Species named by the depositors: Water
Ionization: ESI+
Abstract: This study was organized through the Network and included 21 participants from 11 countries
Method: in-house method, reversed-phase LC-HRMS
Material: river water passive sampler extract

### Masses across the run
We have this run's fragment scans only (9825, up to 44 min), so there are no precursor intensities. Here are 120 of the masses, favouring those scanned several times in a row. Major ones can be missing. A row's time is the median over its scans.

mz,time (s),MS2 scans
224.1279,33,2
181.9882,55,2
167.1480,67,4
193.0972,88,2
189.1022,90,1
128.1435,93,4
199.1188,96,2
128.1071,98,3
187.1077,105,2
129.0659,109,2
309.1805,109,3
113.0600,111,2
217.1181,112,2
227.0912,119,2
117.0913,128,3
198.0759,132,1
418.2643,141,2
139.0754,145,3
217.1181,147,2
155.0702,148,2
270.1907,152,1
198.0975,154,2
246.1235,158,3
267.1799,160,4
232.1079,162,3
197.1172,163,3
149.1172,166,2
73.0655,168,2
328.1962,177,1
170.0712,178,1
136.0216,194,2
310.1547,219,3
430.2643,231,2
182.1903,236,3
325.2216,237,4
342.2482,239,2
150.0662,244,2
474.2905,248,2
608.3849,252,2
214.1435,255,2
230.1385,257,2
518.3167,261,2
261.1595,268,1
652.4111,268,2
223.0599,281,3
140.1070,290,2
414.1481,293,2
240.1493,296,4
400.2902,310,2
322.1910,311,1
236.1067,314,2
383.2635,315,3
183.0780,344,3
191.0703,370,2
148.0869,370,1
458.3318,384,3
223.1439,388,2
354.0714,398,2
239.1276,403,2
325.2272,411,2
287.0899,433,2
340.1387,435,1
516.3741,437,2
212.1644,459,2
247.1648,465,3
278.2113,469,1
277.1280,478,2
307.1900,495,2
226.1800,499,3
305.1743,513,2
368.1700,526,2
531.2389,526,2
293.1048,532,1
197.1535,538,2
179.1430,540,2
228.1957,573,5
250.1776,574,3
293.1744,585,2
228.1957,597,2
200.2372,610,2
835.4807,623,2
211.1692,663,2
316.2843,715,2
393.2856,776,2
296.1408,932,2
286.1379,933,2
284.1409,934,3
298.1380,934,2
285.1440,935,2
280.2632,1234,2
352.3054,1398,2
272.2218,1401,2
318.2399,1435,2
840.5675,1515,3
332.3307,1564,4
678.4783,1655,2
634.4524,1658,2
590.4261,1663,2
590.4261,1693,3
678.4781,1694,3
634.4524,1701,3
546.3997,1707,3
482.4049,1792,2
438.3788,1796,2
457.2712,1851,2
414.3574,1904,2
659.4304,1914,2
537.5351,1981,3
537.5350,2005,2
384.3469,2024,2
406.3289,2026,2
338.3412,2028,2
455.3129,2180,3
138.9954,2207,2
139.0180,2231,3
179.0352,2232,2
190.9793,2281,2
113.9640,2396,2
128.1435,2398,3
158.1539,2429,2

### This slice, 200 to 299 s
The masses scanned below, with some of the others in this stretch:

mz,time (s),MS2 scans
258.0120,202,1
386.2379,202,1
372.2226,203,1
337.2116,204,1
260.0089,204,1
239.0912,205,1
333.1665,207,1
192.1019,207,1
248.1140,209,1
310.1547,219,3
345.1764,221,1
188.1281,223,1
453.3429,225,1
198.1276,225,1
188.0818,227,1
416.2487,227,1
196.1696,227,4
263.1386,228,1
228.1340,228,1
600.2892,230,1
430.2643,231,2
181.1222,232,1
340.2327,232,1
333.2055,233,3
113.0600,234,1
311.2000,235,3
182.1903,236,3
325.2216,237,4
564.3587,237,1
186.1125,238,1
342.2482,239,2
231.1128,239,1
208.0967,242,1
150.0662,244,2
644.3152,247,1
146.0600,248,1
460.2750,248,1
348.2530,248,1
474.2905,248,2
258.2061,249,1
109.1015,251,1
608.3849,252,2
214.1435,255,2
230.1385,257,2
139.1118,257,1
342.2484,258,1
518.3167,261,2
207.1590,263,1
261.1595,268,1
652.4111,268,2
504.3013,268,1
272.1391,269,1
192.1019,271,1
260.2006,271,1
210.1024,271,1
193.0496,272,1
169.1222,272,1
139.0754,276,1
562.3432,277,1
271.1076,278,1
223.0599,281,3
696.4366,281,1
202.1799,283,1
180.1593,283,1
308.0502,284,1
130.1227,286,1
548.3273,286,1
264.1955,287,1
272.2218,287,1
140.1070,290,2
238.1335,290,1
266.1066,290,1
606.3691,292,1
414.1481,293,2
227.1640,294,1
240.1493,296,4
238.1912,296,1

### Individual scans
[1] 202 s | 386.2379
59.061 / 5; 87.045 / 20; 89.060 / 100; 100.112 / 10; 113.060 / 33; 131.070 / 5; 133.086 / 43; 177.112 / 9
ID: Likely formula C16H32O9 ([M+NH4]+, ion C16H36NO9+).
Annotated peaks:
- 87.045 C4H7O2+
- 89.060 C4H9O2+
- 113.060 C6H9O2+
- 131.070 C6H11O3+
- 133.086 C6H13O3+
- 177.112 C8H17O4+

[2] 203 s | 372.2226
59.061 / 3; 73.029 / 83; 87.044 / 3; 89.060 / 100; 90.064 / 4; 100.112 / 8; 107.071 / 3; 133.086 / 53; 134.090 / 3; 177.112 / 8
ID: Likely formula C15H30O9 ([M+NH4]+, ion C15H34NO9+).
Annotated peaks:
- 73.029 C3H5O2+
- 89.060 C4H9O2+
- 133.086 C6H13O3+
- 177.112 C8H17O4+
Structure candidates for C15H30O9 [M+NH4]+, most likely first:
- O=COCCOCCOCCOCCOCCOCCOCCO (in silico): 22%
- O=C(O)CCOCCOCCOCCOCCOCCOCCO: 5%
- something else: 73%

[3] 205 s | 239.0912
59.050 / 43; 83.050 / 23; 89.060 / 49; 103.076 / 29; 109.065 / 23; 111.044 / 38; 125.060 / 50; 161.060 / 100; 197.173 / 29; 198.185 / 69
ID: Likely formula C12H14O5 ([M+H]+, ion C12H15O5+).
Annotated peaks:
- 59.050 C3H7O+
- 83.050 C5H7O+
- 89.060 C4H9O2+
- 103.076 C5H11O2+
- 109.065 C7H9O+
- 111.044 C6H7O2+
- 125.060 C7H9O2+
- 161.060 C10H9O2+

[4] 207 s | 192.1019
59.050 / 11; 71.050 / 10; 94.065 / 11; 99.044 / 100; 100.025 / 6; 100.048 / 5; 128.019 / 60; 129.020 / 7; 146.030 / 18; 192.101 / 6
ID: Ion formula C11H14NO2+; adduct and structure open. Class: Benzene and substituted derivatives.
Annotated peaks:
- 59.050 C3H7O+
- 71.050 C4H7O+
- 94.065 C6H8N+
- 99.044 C5H7O2+
- 192.101 C11H14NO2+ precursor

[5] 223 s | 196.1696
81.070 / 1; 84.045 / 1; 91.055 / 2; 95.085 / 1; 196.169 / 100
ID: Likely formula C12H21NO ([M+H]+, ion C12H22NO+).
Annotated peaks:
- 81.070 C6H9+
- 84.045 C4H6NO+
- 91.055 C7H7+
- 95.085 C7H11+
- 196.169 C12H22NO+ precursor
Structure candidates for C12H21NO [M+H]+, most likely first:
- Calyxamine B, CC(=O)C=C1CC(C)(C)NC(C)(C)C1: 23%
- CC12CCC(CC1=CC(N)O)C2(C)C: 3%
- N-[2-(4-methylcyclohex-3-en-1-yl)propan-2-yl]acetamide, CC(=O)NC(C)(C)C1CC=C(C)CC1: 3%
- something else: 71%

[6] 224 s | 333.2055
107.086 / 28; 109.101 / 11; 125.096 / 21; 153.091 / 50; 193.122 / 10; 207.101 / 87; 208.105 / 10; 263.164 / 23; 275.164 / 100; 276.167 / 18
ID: [M+H]+ of C20H28O4; a weak lead is Cannabichromanon, CCCCCc1cc(O)c2c(c1)OC(C)(C)C(CCC(C)=O)C2=O or something close to it. Class: Benzopyrans.
Annotated peaks:
- 107.086 C8H11+
- 109.101 C8H13+
- 125.096 C8H13O+
- 153.091 C9H13O2+
- 193.122 C12H17O2+
- 207.101 C12H15O3+
- 263.164 C16H23O3+
- 275.164 C17H23O3+
Structure candidates for C20H28O4 [M+H]+, most likely first:
- Cannabichromanon, CCCCCc1cc(O)c2c(c1)OC(C)(C)C(CCC(C)=O)C2=O: 47%
- something else: 53%

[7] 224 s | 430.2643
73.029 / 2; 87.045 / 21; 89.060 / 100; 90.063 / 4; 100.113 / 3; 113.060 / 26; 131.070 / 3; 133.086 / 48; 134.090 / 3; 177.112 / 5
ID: Likely formula C18H36O10 ([M+NH4]+, ion C18H40NO10+).
Annotated peaks:
- 87.045 C4H7O2+
- 89.060 C4H9O2+
- 113.060 C6H9O2+
- 133.086 C6H13O3+
- 177.112 C8H17O4+
Structure candidates for C18H36O10 [M+NH4]+, most likely first:
- COC(=O)CCOCCOCCOCCOCCOCCOCCOCCO: 10%
- O=C(O)CCCOCCOCCOCCOCCOCCOCCOCCO (in silico): 6%
- CC(=O)C(O)COCCOCCOCCOCCOCCOCCOCCO (in silico): 3%
- something else: 81%

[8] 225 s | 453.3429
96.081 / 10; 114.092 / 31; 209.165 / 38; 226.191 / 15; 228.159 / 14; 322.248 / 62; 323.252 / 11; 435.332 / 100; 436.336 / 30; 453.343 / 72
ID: Ion formula C24H45N4O4+; adduct and structure open. Class: Lactams.
Annotated peaks:
- 96.081 C6H10N+
- 114.092 C6H12NO+
- 209.165 C12H21N2O+
- 226.191 C12H24N3O+
- 228.159 C12H22NO3+
- 322.248 C18H32N3O2+
- 435.332 C24H43N4O3+
- 453.343 C24H45N4O4+ precursor

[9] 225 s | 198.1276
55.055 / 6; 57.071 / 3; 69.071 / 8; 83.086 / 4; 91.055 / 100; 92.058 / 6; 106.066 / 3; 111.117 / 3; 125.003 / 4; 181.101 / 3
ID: Ion formula C14H16N+; adduct and structure open. Class: Benzene and substituted derivatives.
Annotated peaks:
- 55.055 C4H7+
- 69.071 C5H9+
- 91.055 C7H7+

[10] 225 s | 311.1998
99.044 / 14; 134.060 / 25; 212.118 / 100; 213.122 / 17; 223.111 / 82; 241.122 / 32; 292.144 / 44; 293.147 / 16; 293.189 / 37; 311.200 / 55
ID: Best ion formula, uncertain: C21H27O2+.

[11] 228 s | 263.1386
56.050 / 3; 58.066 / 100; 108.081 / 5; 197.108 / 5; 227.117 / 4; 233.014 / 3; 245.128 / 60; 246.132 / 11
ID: Losses from the precursor: H2O to 245.128. Fragments with one fitting formula: 108.081 C7H10N+.

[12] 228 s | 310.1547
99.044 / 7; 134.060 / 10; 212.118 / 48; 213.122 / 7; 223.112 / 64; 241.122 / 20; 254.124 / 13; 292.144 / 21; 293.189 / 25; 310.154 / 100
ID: Likely formula C18H19N3O2 ([M+H]+, ion C18H20N3O2+). Class: Benzene and substituted derivatives.
Annotated peaks:
- 99.044 C5H7O2+
- 134.060 C8H8NO+
- 212.118 C13H14N3+
- 223.112 C16H15O+
- 241.122 C16H17O2+
- 292.144 C18H18N3O+
- 310.154 C18H20N3O2+ precursor
Structure candidates for C18H19N3O2 [M+H]+, most likely first:
- CC(=O)CCC(=O)NC(=Nc1ccccc1)Nc1ccccc1 (in silico): 16%
- something else: 84%

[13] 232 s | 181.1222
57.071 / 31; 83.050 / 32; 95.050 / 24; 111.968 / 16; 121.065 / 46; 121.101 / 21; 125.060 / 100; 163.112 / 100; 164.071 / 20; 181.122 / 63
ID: Ion formula C11H17O2+; adduct and structure open.
Annotated peaks:
- 57.071 C4H9+
- 83.050 C5H7O+
- 95.050 C6H7O+
- 121.065 C8H9O+
- 121.101 C9H13+
- 125.060 C7H9O2+
- 163.112 C11H15O+
- 181.122 C11H17O2+ precursor

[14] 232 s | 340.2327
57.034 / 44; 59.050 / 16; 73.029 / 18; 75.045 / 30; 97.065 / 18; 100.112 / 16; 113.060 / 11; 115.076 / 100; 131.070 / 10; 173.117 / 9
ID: Likely formula C15H30O7 ([M+NH4]+, ion C15H34NO7+).
Annotated peaks:
- 57.034 C3H5O+
- 59.050 C3H7O+
- 73.029 C3H5O2+
- 75.045 C3H7O2+
- 97.065 C6H9O+
- 113.060 C6H9O2+
- 115.076 C6H11O2+
- 131.070 C6H11O3+
- 173.117 C9H17O3+

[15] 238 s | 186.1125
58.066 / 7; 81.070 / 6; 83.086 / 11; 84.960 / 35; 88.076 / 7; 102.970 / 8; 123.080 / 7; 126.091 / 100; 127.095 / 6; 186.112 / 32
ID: Best ion formula, uncertain: C9H16NO3+. This spectrum alone may not be enough to confirm it.
Annotated peaks:
- 58.066 C3H8N+
- 81.070 C6H9+
- 83.086 C6H11+
- 88.076 C4H10NO+
- 123.080 C8H11O+
- 126.091 C7H12NO+
- 186.112 C9H16NO3+ precursor

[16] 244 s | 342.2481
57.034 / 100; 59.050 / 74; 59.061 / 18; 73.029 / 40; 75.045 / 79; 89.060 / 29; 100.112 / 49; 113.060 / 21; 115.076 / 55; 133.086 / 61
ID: Ion formula C15H36NO7+; adduct and structure open.
Annotated peaks:
- 57.034 C3H5O+
- 59.050 C3H7O+
- 73.029 C3H5O2+
- 75.045 C3H7O2+
- 89.060 C4H9O2+
- 113.060 C6H9O2+
- 115.076 C6H11O2+
- 133.086 C6H13O3+

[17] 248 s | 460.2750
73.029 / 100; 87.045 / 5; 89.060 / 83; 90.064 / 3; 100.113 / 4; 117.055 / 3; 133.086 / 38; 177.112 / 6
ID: Likely formula C19H38O11 ([M+NH4]+, ion C19H42NO11+).
Annotated peaks:
- 73.029 C3H5O2+
- 87.045 C4H7O2+
- 89.060 C4H9O2+
- 133.086 C6H13O3+
- 177.112 C8H17O4+
Structure candidates for C19H38O11 [M+NH4]+, most likely first:
- O=COCCOCCOCCOCCOCCOCCOCCOCCOCCO (in silico): 21%
- something else: 79%

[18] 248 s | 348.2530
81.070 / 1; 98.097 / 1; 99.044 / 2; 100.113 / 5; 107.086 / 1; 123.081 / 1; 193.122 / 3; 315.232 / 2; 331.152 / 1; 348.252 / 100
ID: Ion formula C21H34NO3+; adduct and structure open.
Annotated peaks:
- 81.070 C6H9+
- 99.044 C5H7O2+
- 107.086 C8H11+
- 123.081 C8H11O+
- 193.122 C12H17O2+
- 348.252 C21H34NO3+ precursor

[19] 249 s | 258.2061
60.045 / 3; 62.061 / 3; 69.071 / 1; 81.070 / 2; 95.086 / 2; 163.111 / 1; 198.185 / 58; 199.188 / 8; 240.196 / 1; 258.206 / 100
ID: Ion formula C14H28NO3+; adduct and structure open.
Annotated peaks:
- 60.045 C2H6NO+
- 62.061 C2H8NO+
- 198.185 C12H24NO+
- 258.206 C14H28NO3+ precursor
Structure candidates for C14H27NO3 [M+H]+, most likely first:
- 12-acetamidododecanoic acid, CC(=O)NCCCCCCCCCCCC(=O)O: 11%
- CCCCCC1CCCC(CC(=O)O)N1CCO: 10%
- something else: 79%

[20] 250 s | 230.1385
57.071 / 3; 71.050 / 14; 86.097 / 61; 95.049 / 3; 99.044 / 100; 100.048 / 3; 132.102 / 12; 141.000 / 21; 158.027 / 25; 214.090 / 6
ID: Likely formula C11H19NO4 ([M+H]+, ion C11H20NO4+).
Annotated peaks:
- 71.050 C4H7O+
- 86.097 C5H12N+
- 99.044 C5H7O2+
- 132.102 C6H14NO2+
Structure candidates for C11H19NO4 [M+H]+, most likely first:
- 4-methyl-2-(4-oxopentanoylamino)pentanoic acid, CC(=O)CCC(=O)NC(CC(C)C)C(=O)O: 35%
- something else: 65%

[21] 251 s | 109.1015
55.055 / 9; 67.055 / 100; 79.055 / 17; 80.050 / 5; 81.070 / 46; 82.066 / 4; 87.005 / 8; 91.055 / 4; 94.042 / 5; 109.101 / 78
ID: Ion formula C8H13+; adduct and structure open. Possibly formed in the source.
Annotated peaks:
- 55.055 C4H7+
- 67.055 C5H7+
- 79.055 C6H7+
- 81.070 C6H9+
- 109.101 C8H13+ precursor

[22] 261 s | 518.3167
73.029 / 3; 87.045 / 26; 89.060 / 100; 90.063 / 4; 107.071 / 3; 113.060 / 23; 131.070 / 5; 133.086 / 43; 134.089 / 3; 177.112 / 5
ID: Likely formula C22H44O12 ([M+NH4]+, ion C22H48NO12+).
Annotated peaks:
- 87.045 C4H7O2+
- 89.060 C4H9O2+
- 113.060 C6H9O2+
- 131.070 C6H11O3+
- 133.086 C6H13O3+
- 177.112 C8H17O4+
Structure candidates, most likely first:
- COC(=O)CCOCCOCCOCCOCCOCCOCCOCCOCCOCCO as [M+NH4]+: 10%
- OCCOCCOCCOCCOCCOC=COCCOCCOCCOCCOCCO as [M+NH4]+ (in silico): 7%
- NOCCOCCOCCOCCOCCOCCOCCOCCOCCOCCOCCO as [M+H]+: 3%
- something else: 80%

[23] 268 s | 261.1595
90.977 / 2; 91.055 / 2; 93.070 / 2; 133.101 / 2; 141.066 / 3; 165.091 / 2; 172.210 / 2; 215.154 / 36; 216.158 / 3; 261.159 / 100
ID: Ion formula C15H21N2O2+; adduct and structure open.
Annotated peaks:
- 91.055 C7H7+
- 93.070 C7H9+
- 133.101 C10H13+
- 141.066 C6H9N2O2+
- 165.091 C10H13O2+
- 215.154 C14H19N2+
- 261.159 C15H21N2O2+ precursor

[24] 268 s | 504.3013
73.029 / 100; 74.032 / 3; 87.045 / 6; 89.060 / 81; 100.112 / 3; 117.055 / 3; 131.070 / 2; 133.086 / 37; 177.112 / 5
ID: Likely formula C21H42O12 ([M+NH4]+, ion C21H46NO12+). Class: Carboxylic acids and derivatives.
Annotated peaks:
- 73.029 C3H5O2+
- 87.045 C4H7O2+
- 89.060 C4H9O2+
- 133.086 C6H13O3+
- 177.112 C8H17O4+

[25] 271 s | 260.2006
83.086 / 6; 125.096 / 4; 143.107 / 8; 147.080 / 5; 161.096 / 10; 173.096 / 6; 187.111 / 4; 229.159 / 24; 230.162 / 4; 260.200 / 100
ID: Ion formula C17H26NO+; adduct and structure open.
Annotated peaks:
- 83.086 C6H11+
- 125.096 C8H13O+
- 147.080 C10H11O+
- 161.096 C11H13O+
- 173.096 C12H13O+
- 187.111 C13H15O+
- 229.159 C16H21O+
- 260.200 C17H26NO+ precursor

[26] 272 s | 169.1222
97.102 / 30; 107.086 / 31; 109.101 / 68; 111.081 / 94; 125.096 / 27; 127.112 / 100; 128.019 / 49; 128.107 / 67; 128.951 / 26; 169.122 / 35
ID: Likely formula C10H16O2 ([M+H]+, ion C10H17O2+).
Annotated peaks:
- 97.102 C7H13+
- 107.086 C8H11+
- 109.101 C8H13+
- 111.081 C7H11O+
- 125.096 C8H13O+
- 127.112 C8H15O+
- 169.122 C10H17O2+ precursor

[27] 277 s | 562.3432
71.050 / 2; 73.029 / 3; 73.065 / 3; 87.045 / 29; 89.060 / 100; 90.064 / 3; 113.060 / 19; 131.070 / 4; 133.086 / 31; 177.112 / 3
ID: Likely formula C24H48O13 ([M+NH4]+, ion C24H52NO13+).
Annotated peaks:
- 87.045 C4H7O2+
- 89.060 C4H9O2+
- 113.060 C6H9O2+
- 133.086 C6H13O3+
Structure candidates for C24H48O13 [M+NH4]+, most likely first:
- COC(=O)CCOCCOCCOCCOCCOCCOCCOCCOCCOCCOCCO: 40%
- O=C(O)CCCOCCOCCOCCOCCOCCOCCOCCOCCOCCOCCO (in silico): 4%
- something else: 56%

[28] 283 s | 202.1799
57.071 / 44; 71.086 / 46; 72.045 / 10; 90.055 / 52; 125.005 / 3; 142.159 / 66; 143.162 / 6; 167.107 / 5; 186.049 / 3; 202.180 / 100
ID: Likely formula C11H23NO2 ([M+H]+, ion C11H24NO2+). Class: Carboxylic acids and derivatives.
Annotated peaks:
- 57.071 C4H9+
- 71.086 C5H11+
- 72.045 C3H6NO+
- 90.055 C3H8NO2+
- 142.159 C9H20N+
- 202.180 C11H24NO2+ precursor

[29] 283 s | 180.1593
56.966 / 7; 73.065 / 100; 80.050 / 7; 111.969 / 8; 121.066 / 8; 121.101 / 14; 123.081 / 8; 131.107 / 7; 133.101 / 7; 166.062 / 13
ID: Likely formula C8H18O3 ([M+NH4]+, ion C8H22NO3+).
Annotated peaks:
- 73.065 C4H9O+
- 131.107 C7H15O2+

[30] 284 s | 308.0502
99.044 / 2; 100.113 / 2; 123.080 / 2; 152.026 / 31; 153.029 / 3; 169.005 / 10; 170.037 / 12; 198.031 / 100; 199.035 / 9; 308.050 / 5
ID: Neutral formula C15H14ClNO2S ([M+H]+); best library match Clopidogrel carboxylic acid, SMILES c1ccc(Cl)c(C(C(=O)O)N2CCc3sccc3C2)c1.
Annotated peaks:
- 152.026 C8H7ClN+
- 169.005 C8H6ClO2+ (*C(C(=O)O)c1ccccc1Cl)
- 170.037 C8H9ClNO+
- 198.031 C9H9ClNO2+
- 308.050 C15H15ClNO2S+ precursor

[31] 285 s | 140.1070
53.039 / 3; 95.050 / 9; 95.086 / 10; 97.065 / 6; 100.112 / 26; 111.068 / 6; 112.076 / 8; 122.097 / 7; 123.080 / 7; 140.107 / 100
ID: Ion formula C8H14NO+; adduct and structure open.
Annotated peaks:
- 53.039 C4H5+
- 95.050 C6H7O+
- 95.086 C7H11+
- 97.065 C6H9O+
- 112.076 C6H10NO+
- 122.097 C8H12N+
- 123.080 C8H11O+
- 140.107 C8H14NO+ precursor

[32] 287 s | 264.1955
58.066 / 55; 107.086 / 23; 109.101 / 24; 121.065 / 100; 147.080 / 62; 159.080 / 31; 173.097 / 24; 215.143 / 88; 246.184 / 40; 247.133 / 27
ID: Ion formula C16H26NO2+; adduct and structure open.
Annotated peaks:
- 107.086 C8H11+
- 109.101 C8H13+
- 121.065 C8H9O+
- 147.080 C10H11O+
- 215.143 C15H19O+
- 246.184 C16H24NO+

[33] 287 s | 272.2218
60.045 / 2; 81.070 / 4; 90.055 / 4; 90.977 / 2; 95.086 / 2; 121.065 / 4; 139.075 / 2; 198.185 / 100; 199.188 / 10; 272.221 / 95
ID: Ion formula C15H30NO3+; adduct and structure open.
Annotated peaks:
- 81.070 C6H9+
- 121.065 C8H9O+
- 198.185 C12H24NO+
- 272.221 C15H30NO3+ precursor

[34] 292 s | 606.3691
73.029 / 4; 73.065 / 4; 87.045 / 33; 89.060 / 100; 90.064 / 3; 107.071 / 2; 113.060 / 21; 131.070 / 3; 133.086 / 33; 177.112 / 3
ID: Likely formula C26H52O14 ([M+NH4]+, ion C26H56NO14+).
Annotated peaks:
- 73.029 C3H5O2+
- 87.045 C4H7O2+
- 89.060 C4H9O2+
- 113.060 C6H9O2+
- 133.086 C6H13O3+
Structure candidates for C26H52O14 [M+NH4]+, most likely first:
- COC(=O)CCOCCOCCOCCOCCOCCOCCOCCOCCOCCOCCOCCO: 27%
- OCCOCCOCCOCCOCCOCCOC=COCCOCCOCCOCCOCCOCCO (in silico): 4%
- CC(=O)OCCOCCOCCOCCOCCOCCOCCOCCOCCOCCOCCOCCO (in silico): 3%
- something else: 66%

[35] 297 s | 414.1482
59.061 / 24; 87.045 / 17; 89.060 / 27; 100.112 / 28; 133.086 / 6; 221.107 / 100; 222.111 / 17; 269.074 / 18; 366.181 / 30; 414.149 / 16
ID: Fragments with one fitting formula: 133.086 C6H13O3+, 100.112 C6H14N+. Candidate ion formulas, none certain: C21H24N3O4S+, score 0.31.

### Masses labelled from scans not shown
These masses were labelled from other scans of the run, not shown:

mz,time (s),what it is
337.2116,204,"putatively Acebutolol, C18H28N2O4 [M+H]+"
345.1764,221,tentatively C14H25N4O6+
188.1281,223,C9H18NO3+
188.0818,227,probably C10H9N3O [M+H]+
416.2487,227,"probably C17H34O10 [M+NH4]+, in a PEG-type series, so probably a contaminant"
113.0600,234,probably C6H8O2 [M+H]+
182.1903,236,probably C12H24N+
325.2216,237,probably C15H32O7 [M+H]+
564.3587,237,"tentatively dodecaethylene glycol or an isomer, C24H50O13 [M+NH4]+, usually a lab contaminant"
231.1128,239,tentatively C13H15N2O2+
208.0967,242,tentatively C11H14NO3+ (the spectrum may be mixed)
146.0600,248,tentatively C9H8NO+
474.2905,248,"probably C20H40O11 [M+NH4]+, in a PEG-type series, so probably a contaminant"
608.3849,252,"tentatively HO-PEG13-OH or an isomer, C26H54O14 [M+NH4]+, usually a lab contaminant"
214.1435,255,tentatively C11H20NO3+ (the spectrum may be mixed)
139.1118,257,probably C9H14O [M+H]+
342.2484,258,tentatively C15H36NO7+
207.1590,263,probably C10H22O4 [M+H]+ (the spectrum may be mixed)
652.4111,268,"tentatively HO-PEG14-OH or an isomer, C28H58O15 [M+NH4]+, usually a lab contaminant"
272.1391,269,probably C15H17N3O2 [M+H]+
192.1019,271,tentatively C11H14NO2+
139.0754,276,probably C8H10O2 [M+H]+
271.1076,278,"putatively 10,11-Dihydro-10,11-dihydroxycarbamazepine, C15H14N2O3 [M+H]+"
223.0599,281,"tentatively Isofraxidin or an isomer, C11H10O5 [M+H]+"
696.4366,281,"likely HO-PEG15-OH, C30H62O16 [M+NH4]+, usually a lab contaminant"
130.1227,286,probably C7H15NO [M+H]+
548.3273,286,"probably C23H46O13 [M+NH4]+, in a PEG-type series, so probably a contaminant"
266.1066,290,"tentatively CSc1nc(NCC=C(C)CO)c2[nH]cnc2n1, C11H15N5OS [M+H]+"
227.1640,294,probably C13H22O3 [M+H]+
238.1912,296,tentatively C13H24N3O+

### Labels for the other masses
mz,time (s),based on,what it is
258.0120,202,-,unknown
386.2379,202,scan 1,"probably C16H32O9 [M+NH4]+, in a PEG-type series, so probably a contaminant"
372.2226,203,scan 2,"probably C15H30O9 [M+NH4]+, in a PEG-type series, so probably a contaminant"
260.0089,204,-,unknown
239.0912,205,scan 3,probably C12H14O5 [M+H]+
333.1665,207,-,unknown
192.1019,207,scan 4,C11H14NO2+
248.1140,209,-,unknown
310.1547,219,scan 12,probably C18H19N3O2 [M+H]+
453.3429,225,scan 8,C24H45N4O4+
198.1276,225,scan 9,C14H16N+
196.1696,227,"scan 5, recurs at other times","probably C12H21NO [M+H]+ (perhaps background, or a peak's tail)"
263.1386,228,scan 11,unknown
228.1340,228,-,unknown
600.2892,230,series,"likely a PEG-type polymer or detergent, one of a series with steps of C2H4O"
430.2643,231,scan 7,"probably C18H36O10 [M+NH4]+, in a PEG-type series, so probably a contaminant"
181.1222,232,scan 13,C11H17O2+
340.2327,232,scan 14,probably C15H30O7 [M+NH4]+
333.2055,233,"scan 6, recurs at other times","tentatively Cannabichromanon or an isomer, C20H28O4 [M+H]+ (perhaps background, or a peak's tail)"
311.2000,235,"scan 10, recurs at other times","tentatively C21H27O2+ (perhaps background, or a peak's tail)"
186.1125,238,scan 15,tentatively C9H16NO3+
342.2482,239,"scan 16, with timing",probably [M+NH4]+ of the molecule that gives 325.2216 (C15H32O7)
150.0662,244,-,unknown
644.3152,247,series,"likely a PEG-type polymer or detergent, one of a series with steps of C2H4O"
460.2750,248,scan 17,"probably C19H38O11 [M+NH4]+, in a PEG-type series, so probably a contaminant"
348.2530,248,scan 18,C21H34NO3+
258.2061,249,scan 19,C14H28NO3+
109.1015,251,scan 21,C8H13+
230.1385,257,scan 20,probably C11H19NO4 [M+H]+
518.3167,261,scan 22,"probably C22H44O12 [M+NH4]+, in a PEG-type series, so probably a contaminant"
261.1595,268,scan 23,C15H21N2O2+
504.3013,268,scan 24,"probably C21H42O12 [M+NH4]+, in a PEG-type series, so probably a contaminant"
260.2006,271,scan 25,C17H26NO+
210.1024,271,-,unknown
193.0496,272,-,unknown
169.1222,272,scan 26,probably C10H16O2 [M+H]+
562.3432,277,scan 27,"probably C24H48O13 [M+NH4]+, in a PEG-type series, so probably a contaminant"
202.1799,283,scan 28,probably C11H23NO2 [M+H]+
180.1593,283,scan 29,probably C8H18O3 [M+NH4]+
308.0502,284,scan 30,"putatively Clopidogrel carboxylic acid, C15H14ClNO2S [M+H]+"
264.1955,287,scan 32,C16H26NO2+
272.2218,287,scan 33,C15H30NO3+
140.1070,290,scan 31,C8H14NO+
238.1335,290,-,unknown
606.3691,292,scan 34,"probably C26H52O14 [M+NH4]+, in a PEG-type series, so probably a contaminant"
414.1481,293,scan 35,unknown
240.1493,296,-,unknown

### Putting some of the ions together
- At 237 s, 2 masses probably come from one molecule, C15H32O7: 325.2216 [M+H]+ and 342.2482 [M+NH4]+.